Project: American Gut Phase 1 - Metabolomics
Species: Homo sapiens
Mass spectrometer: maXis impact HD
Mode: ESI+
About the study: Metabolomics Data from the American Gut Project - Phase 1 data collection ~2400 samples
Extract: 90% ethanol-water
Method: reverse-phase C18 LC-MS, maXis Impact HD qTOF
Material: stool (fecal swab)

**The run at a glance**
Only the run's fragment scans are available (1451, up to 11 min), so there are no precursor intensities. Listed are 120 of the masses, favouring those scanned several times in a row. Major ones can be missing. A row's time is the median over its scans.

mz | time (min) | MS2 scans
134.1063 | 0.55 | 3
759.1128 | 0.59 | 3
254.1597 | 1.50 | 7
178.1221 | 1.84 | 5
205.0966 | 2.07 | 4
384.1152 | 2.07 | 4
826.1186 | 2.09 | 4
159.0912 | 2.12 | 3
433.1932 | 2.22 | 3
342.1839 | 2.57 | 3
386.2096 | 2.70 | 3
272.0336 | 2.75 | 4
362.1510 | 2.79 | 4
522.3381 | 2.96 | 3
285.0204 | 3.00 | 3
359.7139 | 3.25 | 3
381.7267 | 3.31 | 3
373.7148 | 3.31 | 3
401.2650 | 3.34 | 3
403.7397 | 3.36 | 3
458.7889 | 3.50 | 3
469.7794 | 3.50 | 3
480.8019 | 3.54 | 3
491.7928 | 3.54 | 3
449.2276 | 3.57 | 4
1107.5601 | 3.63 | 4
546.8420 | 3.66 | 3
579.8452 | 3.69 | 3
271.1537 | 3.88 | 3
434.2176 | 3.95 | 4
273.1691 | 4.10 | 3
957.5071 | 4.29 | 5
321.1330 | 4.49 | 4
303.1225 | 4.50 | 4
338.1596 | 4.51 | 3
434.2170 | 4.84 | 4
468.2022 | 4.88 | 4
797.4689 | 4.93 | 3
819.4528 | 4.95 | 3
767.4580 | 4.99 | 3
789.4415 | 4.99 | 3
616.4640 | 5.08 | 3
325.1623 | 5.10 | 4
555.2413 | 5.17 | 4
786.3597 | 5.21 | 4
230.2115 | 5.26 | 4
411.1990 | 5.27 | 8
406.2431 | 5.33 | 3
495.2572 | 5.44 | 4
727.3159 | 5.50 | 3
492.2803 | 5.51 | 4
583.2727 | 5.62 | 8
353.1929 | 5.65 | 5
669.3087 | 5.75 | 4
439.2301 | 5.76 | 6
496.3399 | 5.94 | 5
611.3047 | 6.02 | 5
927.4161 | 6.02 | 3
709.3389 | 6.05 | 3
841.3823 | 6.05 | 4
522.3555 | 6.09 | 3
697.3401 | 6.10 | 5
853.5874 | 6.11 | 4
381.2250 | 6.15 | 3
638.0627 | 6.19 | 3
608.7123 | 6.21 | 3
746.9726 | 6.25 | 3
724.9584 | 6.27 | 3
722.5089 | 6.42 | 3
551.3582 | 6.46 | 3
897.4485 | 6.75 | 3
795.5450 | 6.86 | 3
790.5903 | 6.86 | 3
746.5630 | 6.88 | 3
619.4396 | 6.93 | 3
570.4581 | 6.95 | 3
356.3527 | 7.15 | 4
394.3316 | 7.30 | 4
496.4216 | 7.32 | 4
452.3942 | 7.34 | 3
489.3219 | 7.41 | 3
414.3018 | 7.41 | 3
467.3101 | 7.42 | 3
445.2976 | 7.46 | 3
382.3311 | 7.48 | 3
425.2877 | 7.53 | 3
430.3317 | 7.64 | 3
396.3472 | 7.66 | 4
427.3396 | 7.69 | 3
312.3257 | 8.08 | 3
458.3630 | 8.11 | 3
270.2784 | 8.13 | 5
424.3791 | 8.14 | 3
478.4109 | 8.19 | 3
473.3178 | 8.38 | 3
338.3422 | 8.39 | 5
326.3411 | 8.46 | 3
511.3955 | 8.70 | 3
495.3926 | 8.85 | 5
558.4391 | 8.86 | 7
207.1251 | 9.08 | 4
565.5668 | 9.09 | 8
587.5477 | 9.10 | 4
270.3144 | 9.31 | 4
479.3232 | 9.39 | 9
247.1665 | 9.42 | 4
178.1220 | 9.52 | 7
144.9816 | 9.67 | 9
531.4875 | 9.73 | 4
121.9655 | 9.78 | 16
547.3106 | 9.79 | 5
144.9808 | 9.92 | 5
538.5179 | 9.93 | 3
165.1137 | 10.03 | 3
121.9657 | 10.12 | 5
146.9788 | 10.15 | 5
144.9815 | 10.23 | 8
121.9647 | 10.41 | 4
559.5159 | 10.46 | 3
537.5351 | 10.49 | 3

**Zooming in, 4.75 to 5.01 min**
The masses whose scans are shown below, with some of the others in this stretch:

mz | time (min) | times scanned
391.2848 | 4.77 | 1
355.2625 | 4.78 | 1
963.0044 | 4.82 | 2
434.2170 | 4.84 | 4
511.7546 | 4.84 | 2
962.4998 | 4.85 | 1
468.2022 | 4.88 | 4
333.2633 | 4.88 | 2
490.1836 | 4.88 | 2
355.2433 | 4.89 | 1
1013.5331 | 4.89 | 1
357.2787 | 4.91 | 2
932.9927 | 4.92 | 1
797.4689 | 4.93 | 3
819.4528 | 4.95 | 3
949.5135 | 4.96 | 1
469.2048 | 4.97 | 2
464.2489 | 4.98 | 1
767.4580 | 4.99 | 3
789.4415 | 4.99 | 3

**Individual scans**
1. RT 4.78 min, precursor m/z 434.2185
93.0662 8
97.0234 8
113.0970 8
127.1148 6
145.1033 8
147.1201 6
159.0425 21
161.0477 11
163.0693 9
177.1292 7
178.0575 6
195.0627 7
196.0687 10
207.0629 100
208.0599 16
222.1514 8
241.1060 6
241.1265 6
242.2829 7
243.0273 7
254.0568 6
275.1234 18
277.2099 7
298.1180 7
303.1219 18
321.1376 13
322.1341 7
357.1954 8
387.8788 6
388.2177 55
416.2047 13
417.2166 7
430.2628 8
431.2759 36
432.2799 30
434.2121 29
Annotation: Tentative composition C23H32NO7+. Some main peaks are unassigned, so the spectrum may be mixed.

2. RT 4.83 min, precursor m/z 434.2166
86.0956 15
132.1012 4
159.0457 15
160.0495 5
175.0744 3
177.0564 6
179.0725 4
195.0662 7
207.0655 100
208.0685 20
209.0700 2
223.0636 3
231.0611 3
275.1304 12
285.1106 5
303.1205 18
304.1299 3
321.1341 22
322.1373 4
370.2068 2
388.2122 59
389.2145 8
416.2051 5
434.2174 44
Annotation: Likely formula C23H31NO7 ([M+H]+, ion C23H32NO7+).
Peaks: 434.2174 = C23H32NO7+ precursor; 416.2051 = C23H30NO6+ loss of H2O; 388.2122 = C22H30NO5+ loss of CH2O2; 321.1341 = C20H19NO3+•; 303.1205 = C17H19O5+ loss of C6H13NO2; 285.1106 = C17H17O4+ loss of C6H15NO3; 207.0655 = C11H11O4+; 86.0956 = C5H12N+
Possible structures for C23H31NO7 [M+H]+ (probability): CCC(C)C(NC(=O)CCC(C)=CCc1c(O)c2c(c(C)c1OC)COC2=O)C(=O)O, p=0.28; COc1c(C)c2c(c(O)c1CC=C(C)CCC(=O)NC(CC(C)C)C(=O)O)C(=O)OC2, p=0.12; COc1c(C)c2c(c(OC(=O)N(C)CC(C)C)c1CC=C(C)CCC(=O)O)C(=O)OC2, p=0.05; COC(=O)C(NC(=O)CCC(C)=CCc1c(O)c2c(c(C)c1OC)COC2=O)C(C)C, p=0.04; none of these, p=0.51

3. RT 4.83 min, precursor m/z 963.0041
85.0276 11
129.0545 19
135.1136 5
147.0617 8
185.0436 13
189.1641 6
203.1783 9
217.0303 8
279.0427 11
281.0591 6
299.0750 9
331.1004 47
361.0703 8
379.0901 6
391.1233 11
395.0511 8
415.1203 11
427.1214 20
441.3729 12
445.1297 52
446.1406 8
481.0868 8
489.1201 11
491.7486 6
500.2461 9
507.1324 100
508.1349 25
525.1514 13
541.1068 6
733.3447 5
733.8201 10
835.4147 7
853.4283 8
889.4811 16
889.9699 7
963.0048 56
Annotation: Low-mass fragments fit 129.0545 C6H9O3+, 85.0276 C4H5O2+.

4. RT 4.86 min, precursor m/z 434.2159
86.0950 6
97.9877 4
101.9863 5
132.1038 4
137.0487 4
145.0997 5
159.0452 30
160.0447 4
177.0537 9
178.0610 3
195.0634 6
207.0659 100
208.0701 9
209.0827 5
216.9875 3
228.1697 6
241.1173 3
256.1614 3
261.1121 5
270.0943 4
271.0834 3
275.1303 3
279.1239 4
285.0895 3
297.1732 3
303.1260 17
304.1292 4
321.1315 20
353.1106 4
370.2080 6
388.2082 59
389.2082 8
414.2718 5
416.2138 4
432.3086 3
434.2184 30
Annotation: Tentative composition C23H32NO7+. A better scan would help confirm this.

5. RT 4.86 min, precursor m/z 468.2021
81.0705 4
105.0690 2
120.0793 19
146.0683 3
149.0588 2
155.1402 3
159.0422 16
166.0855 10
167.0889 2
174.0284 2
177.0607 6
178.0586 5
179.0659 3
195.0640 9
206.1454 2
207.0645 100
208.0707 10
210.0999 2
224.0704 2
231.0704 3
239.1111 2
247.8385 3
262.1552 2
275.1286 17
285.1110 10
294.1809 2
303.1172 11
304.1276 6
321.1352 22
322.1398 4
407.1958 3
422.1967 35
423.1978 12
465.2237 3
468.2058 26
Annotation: [M+H]+ of C26H29NO7; best candidate, uncertain: COc1c(C)c2c(c(O)c1CC=C(C)CCC(=O)NC(Cc1ccccc1)C(=O)O)C(=O)OC2.
Peaks: 468.2058 = C26H30NO7+ precursor; 422.1967 = C25H28NO5+ loss of CH2O2; 321.1352 = C20H19NO3+•; 303.1172 = C24H15+; 285.1110 = C17H17O4+ loss of C9H13NO3; 275.1286 = C19H17NO+•; 207.0645 = C11H11O4+; 195.0640 = C10H11O4+; 166.0855 = C9H12NO2+
Possible structures for C26H29NO7 [M+H]+ (probability): COc1c(C)c2c(c(O)c1CC=C(C)CCC(=O)NC(Cc1ccccc1)C(=O)O)C(=O)OC2, p=0.64; none of these, p=0.36

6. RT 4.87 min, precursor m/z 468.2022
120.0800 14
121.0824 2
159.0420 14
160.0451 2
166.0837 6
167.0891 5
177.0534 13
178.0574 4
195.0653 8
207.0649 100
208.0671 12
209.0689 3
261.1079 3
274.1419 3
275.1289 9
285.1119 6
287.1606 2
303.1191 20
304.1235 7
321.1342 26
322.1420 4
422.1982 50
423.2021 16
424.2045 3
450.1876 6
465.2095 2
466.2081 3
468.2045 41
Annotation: [M+H]+ of C26H29NO7; best candidate, uncertain: COc1c(C)c2c(c(O)c1CC=C(C)CCC(=O)NC(Cc1ccccc1)C(=O)O)C(=O)OC2.
Peaks: 468.2045 = C26H30NO7+ precursor; 322.1420 = C20H20NO3+ loss of C6H10O4; 321.1342 = C20H19NO3+•; 285.1119 = C17H17O4+ loss of C9H13NO3; 207.0649 = C11H11O4+; 195.0653 = C10H11O4+; 177.0534 = C10H9O3+; 120.0800 = C8H10N+
Possible structures for C26H29NO7 [M+H]+ (probability): COc1c(C)c2c(c(O)c1CC=C(C)CCC(=O)NC(Cc1ccccc1)C(=O)O)C(=O)OC2, p=0.65; none of these, p=0.35

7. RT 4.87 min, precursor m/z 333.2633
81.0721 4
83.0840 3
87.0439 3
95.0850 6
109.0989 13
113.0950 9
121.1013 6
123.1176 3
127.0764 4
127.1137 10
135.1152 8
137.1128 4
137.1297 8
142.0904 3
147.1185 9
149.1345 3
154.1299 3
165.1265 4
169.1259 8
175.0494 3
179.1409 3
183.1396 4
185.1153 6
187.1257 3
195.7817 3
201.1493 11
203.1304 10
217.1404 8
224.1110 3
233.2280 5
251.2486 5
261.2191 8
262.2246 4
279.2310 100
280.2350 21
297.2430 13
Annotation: Composition C18H37O5+; not identified further. A better scan would help confirm this.
Peaks: 297.2430 = C18H33O3+ loss of 2 H2O; 279.2310 = C18H31O2+ loss of 3 H2O; 165.1265 = C11H17O+; 121.1013 = C9H13+; 113.0950 = C7H13O+; 95.0850 = C7H11+

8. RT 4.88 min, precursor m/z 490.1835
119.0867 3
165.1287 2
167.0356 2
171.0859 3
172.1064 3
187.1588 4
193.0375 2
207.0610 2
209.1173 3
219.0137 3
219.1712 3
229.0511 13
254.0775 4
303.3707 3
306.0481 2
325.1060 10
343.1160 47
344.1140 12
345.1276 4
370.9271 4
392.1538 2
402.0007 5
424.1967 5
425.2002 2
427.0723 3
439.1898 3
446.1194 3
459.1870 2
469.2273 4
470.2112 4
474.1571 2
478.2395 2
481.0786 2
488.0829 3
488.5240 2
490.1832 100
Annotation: Appears at about the same time as scan 5, and the two masses fit one molecule, C26H29NO7, as [M+H]+ there and [M+Na]+ here. So this ion is probably C26H29NNaO7+.
Peaks: 490.1832 = C26H29NNaO7+ precursor; 446.1194 = C23H21NNaO7+ loss of C3H8; 325.1060 = C19H17O5+ loss of C7H12NNaO2; 254.0775 = C13H13NNaO3+; 209.1173 = C12H17O3+

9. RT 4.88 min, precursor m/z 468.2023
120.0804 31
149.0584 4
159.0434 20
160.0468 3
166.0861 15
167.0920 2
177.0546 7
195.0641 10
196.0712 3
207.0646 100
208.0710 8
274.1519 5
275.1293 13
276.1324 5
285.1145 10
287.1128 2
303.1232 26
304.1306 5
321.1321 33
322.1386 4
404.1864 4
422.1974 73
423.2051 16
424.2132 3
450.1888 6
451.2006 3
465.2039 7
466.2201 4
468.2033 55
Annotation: Mass differences fit CH2O2 to 422.1974. Low-mass fragments fit 120.0804 C8H10N+. Candidate ion formulas, none certain: C21H35NNaO7S+ 0.13.

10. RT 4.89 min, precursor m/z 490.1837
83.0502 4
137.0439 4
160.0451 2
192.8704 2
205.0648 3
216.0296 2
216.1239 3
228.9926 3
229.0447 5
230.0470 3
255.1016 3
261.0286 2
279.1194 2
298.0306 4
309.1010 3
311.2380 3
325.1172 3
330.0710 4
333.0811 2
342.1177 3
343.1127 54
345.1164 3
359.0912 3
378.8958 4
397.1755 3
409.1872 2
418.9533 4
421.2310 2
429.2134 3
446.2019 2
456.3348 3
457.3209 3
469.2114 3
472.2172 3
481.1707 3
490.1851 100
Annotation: Elutes with scan 5, and together they fit one molecule, C26H29NO7, as [M+H]+ there and [M+Na]+ here. [M+Na]+ of C26H29NO7; best candidate, uncertain: COc1c(C)c2c(c(O)c1CC=C(C)CCC(=O)NC(Cc1ccccc1)C(=O)O)C(=O)OC2. Class: Carboxylic acids and derivatives. Another ion of the same compound would help confirm this.
Peaks: 490.1851 = C26H29NNaO7+ precursor; 397.1755 = C25H26NaO3+ loss of CH3NO4; 343.1127 = C17H20NaO6+ loss of C9H9NO; 298.0306 = C13H9NNaO6+ loss of C13H20O; 279.1194 = C13H20NaO5+; 255.1016 = C16H15O3+; 216.0296 = C11H6NO4+; 205.0648 = C15H9O+; 137.0439 = C4H9O5+

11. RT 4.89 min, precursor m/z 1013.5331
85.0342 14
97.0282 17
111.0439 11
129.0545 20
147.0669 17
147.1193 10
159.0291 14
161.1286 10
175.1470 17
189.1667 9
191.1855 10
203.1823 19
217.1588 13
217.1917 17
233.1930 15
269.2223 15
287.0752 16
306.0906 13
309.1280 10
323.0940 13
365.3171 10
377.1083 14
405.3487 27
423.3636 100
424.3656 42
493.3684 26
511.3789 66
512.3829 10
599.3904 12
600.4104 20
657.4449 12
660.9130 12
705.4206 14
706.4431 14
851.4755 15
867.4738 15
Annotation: Mass differences fit C6H10O4 to 867.4738. Low-mass fragments fit 129.0545 C6H9O3+, 111.0439 C6H7O2+, 97.0282 C5H5O2+.

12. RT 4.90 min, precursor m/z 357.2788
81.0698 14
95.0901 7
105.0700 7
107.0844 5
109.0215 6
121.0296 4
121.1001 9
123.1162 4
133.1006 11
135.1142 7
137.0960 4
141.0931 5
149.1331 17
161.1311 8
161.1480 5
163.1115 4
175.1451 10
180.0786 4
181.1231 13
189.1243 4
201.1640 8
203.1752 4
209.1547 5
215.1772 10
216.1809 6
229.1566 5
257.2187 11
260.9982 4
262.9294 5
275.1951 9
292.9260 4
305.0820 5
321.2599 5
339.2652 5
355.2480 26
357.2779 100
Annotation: Composition C24H37O2+; not identified further.

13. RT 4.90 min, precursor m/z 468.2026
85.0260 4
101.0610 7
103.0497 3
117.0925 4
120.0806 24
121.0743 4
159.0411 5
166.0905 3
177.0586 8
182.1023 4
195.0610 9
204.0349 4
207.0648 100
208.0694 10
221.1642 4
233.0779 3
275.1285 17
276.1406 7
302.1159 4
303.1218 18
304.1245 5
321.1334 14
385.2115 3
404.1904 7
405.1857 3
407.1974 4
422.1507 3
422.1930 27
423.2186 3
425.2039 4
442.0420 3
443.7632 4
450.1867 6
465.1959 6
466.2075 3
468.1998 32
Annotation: [M+H]+ of C26H29NO7; best candidate, uncertain: COc1c(C)c2c(c(O)c1CC=C(C)CCC(=O)NC(Cc1ccccc1)C(=O)O)C(=O)OC2. Class: Carboxylic acids and derivatives.
Peaks: 468.1998 = C26H30NO7+ precursor; 321.1334 = C17H21O6+ loss of C9H9NO; 303.1218 = C17H19O5+ loss of C9H11NO2; 275.1285 = C19H17NO+•; 207.0648 = C11H11O4+; 182.1023 = C6H16NO5+; 120.0806 = C8H10N+
Possible structures for C26H29NO7 [M+H]+ (probability): COc1c(C)c2c(c(O)c1CC=C(C)CCC(=O)NC(Cc1ccccc1)C(=O)O)C(=O)OC2, p=0.62; none of these, p=0.38

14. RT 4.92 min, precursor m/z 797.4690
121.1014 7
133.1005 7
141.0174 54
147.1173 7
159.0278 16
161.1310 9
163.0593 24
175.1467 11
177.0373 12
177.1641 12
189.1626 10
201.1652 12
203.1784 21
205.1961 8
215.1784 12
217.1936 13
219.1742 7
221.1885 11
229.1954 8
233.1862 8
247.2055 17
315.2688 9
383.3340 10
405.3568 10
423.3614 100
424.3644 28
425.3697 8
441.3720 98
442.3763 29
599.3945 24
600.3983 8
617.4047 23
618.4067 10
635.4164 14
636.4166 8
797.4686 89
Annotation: [M+H]+ of C42H68O14; a weak lead is Soyasaponin III, CC1(C)CC(O)C2(C)CCC3(C)C(=CCC4C5(C)CCC(OC6OC(C(=O)O)C(O)C(O)C6OC6OC(CO)C(O)C(O)C6O)C(C)(CO)C5CCC43C)C2C1 or something close to it. Class: Prenol lipids.
Peaks: 797.4686 = C42H69O14+ precursor; 635.4164 = C36H59O9+ loss of C6H10O5; 617.4047 = C36H57O8+ loss of C6H12O6; 599.3945 = C36H55O7+ loss of C6H14O7; 441.3720 = C30H49O2+; 423.3614 = C30H47O+; 405.3568 = C23H49O5+; 315.2688 = C22H35O+; 247.2055 = C17H27O+; 229.1954 = C17H25+; 221.1885 = C15H25O+; 219.1742 = C15H23O+; 217.1936 = C16H25+; 215.1784 = C16H23+; 203.1784 = C15H23+; 189.1626 = C14H21+; 177.1641 = C13H21+; 163.0593 = C6H11O5+; 159.0278 = C6H7O5+; 147.1173 = C11H15+; 141.0174 = C6H5O4+; 133.1005 = C10H13+; 121.1014 = C9H13+

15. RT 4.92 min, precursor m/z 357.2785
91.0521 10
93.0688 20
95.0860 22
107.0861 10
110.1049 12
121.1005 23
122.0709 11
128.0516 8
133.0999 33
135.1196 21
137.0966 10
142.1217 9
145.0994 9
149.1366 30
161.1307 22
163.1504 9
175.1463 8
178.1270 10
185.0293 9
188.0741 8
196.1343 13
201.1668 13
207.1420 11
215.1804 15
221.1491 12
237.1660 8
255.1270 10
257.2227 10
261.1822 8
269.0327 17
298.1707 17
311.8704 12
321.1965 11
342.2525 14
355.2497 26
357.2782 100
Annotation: Tentative composition C24H37O2+. Some main peaks are unassigned, so the spectrum may be mixed.

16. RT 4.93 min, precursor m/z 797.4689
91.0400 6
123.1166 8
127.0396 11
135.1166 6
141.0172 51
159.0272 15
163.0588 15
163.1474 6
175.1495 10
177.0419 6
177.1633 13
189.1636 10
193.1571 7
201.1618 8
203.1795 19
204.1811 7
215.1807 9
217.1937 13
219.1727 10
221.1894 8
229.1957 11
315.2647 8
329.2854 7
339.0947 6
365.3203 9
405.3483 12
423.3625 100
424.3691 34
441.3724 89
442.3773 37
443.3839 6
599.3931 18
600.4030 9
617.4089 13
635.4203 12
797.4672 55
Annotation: [M+H]+ of C42H68O14; a weak lead is Soyasaponin III, CC1(C)CC(O)C2(C)CCC3(C)C(=CCC4C5(C)CCC(OC6OC(C(=O)O)C(O)C(O)C6OC6OC(CO)C(O)C(O)C6O)C(C)(CO)C5CCC43C)C2C1 or something close to it. Class: Prenol lipids.
Peaks: 797.4672 = C42H69O14+ precursor; 617.4089 = C29H61O13+ loss of C13H8O; 599.3931 = C36H55O7+ loss of C6H14O7; 441.3724 = C30H49O2+; 424.3691 = C30H48O+•; 423.3625 = C30H47O+; 365.3203 = C27H41+; 221.1894 = C15H25O+; 219.1727 = C15H23O+; 217.1937 = C16H25+; 203.1795 = C15H23+; 189.1636 = C14H21+; 177.1633 = C13H21+; 163.1474 = C12H19+; 163.0588 = C6H11O5+; 141.0172 = C6H5O4+; 135.1166 = C10H15+; 127.0396 = C6H7O3+; 123.1166 = C9H15+

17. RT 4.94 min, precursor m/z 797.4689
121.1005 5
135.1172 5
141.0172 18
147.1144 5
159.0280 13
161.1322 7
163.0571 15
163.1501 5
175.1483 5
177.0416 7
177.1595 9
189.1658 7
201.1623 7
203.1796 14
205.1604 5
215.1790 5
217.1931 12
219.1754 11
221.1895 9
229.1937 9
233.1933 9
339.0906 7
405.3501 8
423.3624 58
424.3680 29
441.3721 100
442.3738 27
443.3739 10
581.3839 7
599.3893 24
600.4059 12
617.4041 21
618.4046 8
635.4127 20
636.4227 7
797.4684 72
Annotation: [M+H]+ of C42H68O14; a weak lead is Soyasaponin III, CC1(C)CC(O)C2(C)CCC3(C)C(=CCC4C5(C)CCC(OC6OC(C(=O)O)C(O)C(O)C6OC6OC(CO)C(O)C(O)C6O)C(C)(CO)C5CCC43C)C2C1 or something close to it.
Peaks: 797.4684 = C42H69O14+ precursor; 635.4127 = C36H59O9+ loss of C6H10O5; 617.4041 = C36H57O8+ loss of C6H12O6; 441.3721 = C30H49O2+; 424.3680 = C30H48O+•; 423.3624 = C30H47O+; 405.3501 = C30H45+; 339.0906 = C12H19O11+; 229.1937 = C17H25+; 221.1895 = C15H25O+; 215.1790 = C16H23+; 203.1796 = C15H23+; 201.1623 = C15H21+; 175.1483 = C13H19+; 161.1322 = C12H17+; 159.0280 = C6H7O5+; 141.0172 = C6H5O4+; 135.1172 = C10H15+; 121.1005 = C9H13+

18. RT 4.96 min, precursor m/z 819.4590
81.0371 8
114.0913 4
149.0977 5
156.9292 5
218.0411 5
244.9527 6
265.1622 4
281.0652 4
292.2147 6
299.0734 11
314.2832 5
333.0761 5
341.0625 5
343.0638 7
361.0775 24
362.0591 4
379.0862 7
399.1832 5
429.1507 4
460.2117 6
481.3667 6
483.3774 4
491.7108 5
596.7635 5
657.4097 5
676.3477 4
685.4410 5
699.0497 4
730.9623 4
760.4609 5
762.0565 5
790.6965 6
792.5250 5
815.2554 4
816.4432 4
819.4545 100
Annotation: Comes out with scan 14, and together they fit one molecule, C42H68O14, as [M+H]+ there and [M+Na]+ here. Without that clue: Low-mass fragments fit 114.0913 C6H12NO+.

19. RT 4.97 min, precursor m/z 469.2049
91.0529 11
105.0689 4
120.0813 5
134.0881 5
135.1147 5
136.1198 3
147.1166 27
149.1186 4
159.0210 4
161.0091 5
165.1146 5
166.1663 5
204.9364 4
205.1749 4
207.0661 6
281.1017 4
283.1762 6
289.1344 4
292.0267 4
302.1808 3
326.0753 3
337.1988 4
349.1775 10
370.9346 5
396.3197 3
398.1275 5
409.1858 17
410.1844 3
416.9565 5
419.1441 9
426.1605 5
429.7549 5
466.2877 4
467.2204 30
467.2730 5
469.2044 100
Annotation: Low-mass fragments fit 147.1166 C11H15+, 105.0689 C8H9+.

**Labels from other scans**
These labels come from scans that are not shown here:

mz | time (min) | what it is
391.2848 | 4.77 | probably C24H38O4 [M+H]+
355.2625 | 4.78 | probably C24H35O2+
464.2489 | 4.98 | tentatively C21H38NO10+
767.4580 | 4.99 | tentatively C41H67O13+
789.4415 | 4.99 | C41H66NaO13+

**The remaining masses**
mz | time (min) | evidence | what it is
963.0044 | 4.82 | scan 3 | unassigned
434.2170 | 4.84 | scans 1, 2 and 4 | probably C23H31NO7 [M+H]+
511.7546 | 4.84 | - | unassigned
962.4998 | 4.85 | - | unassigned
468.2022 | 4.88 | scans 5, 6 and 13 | tentatively COc1c(C)c2c(c(O)c1CC=C(C)CCC(=O)NC(Cc1ccccc1)C(=O)O)C(=O)OC2, C26H29NO7 [M+H]+
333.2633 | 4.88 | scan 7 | probably C18H37O5+
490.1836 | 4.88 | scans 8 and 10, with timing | probably [M+Na]+ of the molecule that gives 468.2022 (C26H29NO7)
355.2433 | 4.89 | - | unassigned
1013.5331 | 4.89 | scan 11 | unassigned
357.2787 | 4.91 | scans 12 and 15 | probably C24H37O2+
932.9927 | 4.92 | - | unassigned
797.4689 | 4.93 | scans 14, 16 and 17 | tentatively Soyasaponin III or an isomer, C42H68O14 [M+H]+
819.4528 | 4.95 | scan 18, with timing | probably [M+Na]+ of the molecule that gives 797.4689 (tentatively Soyasaponin III or an isomer)
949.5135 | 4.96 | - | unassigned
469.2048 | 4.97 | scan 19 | unassigned

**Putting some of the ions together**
- At 4.88 min, 2 masses probably come from one molecule, tentatively COc1c(C)c2c(c(O)c1CC=C(C)CCC(=O)NC(Cc1ccccc1)C(=O)O)C(=O)OC2 (C26H29NO7): 468.2022 [M+H]+ and 490.1836 [M+Na]+.
- At 4.93 min, 2 masses probably come from one molecule, tentatively Soyasaponin III or an isomer (C42H68O14): 797.4689 [M+H]+ and 819.4528 [M+Na]+.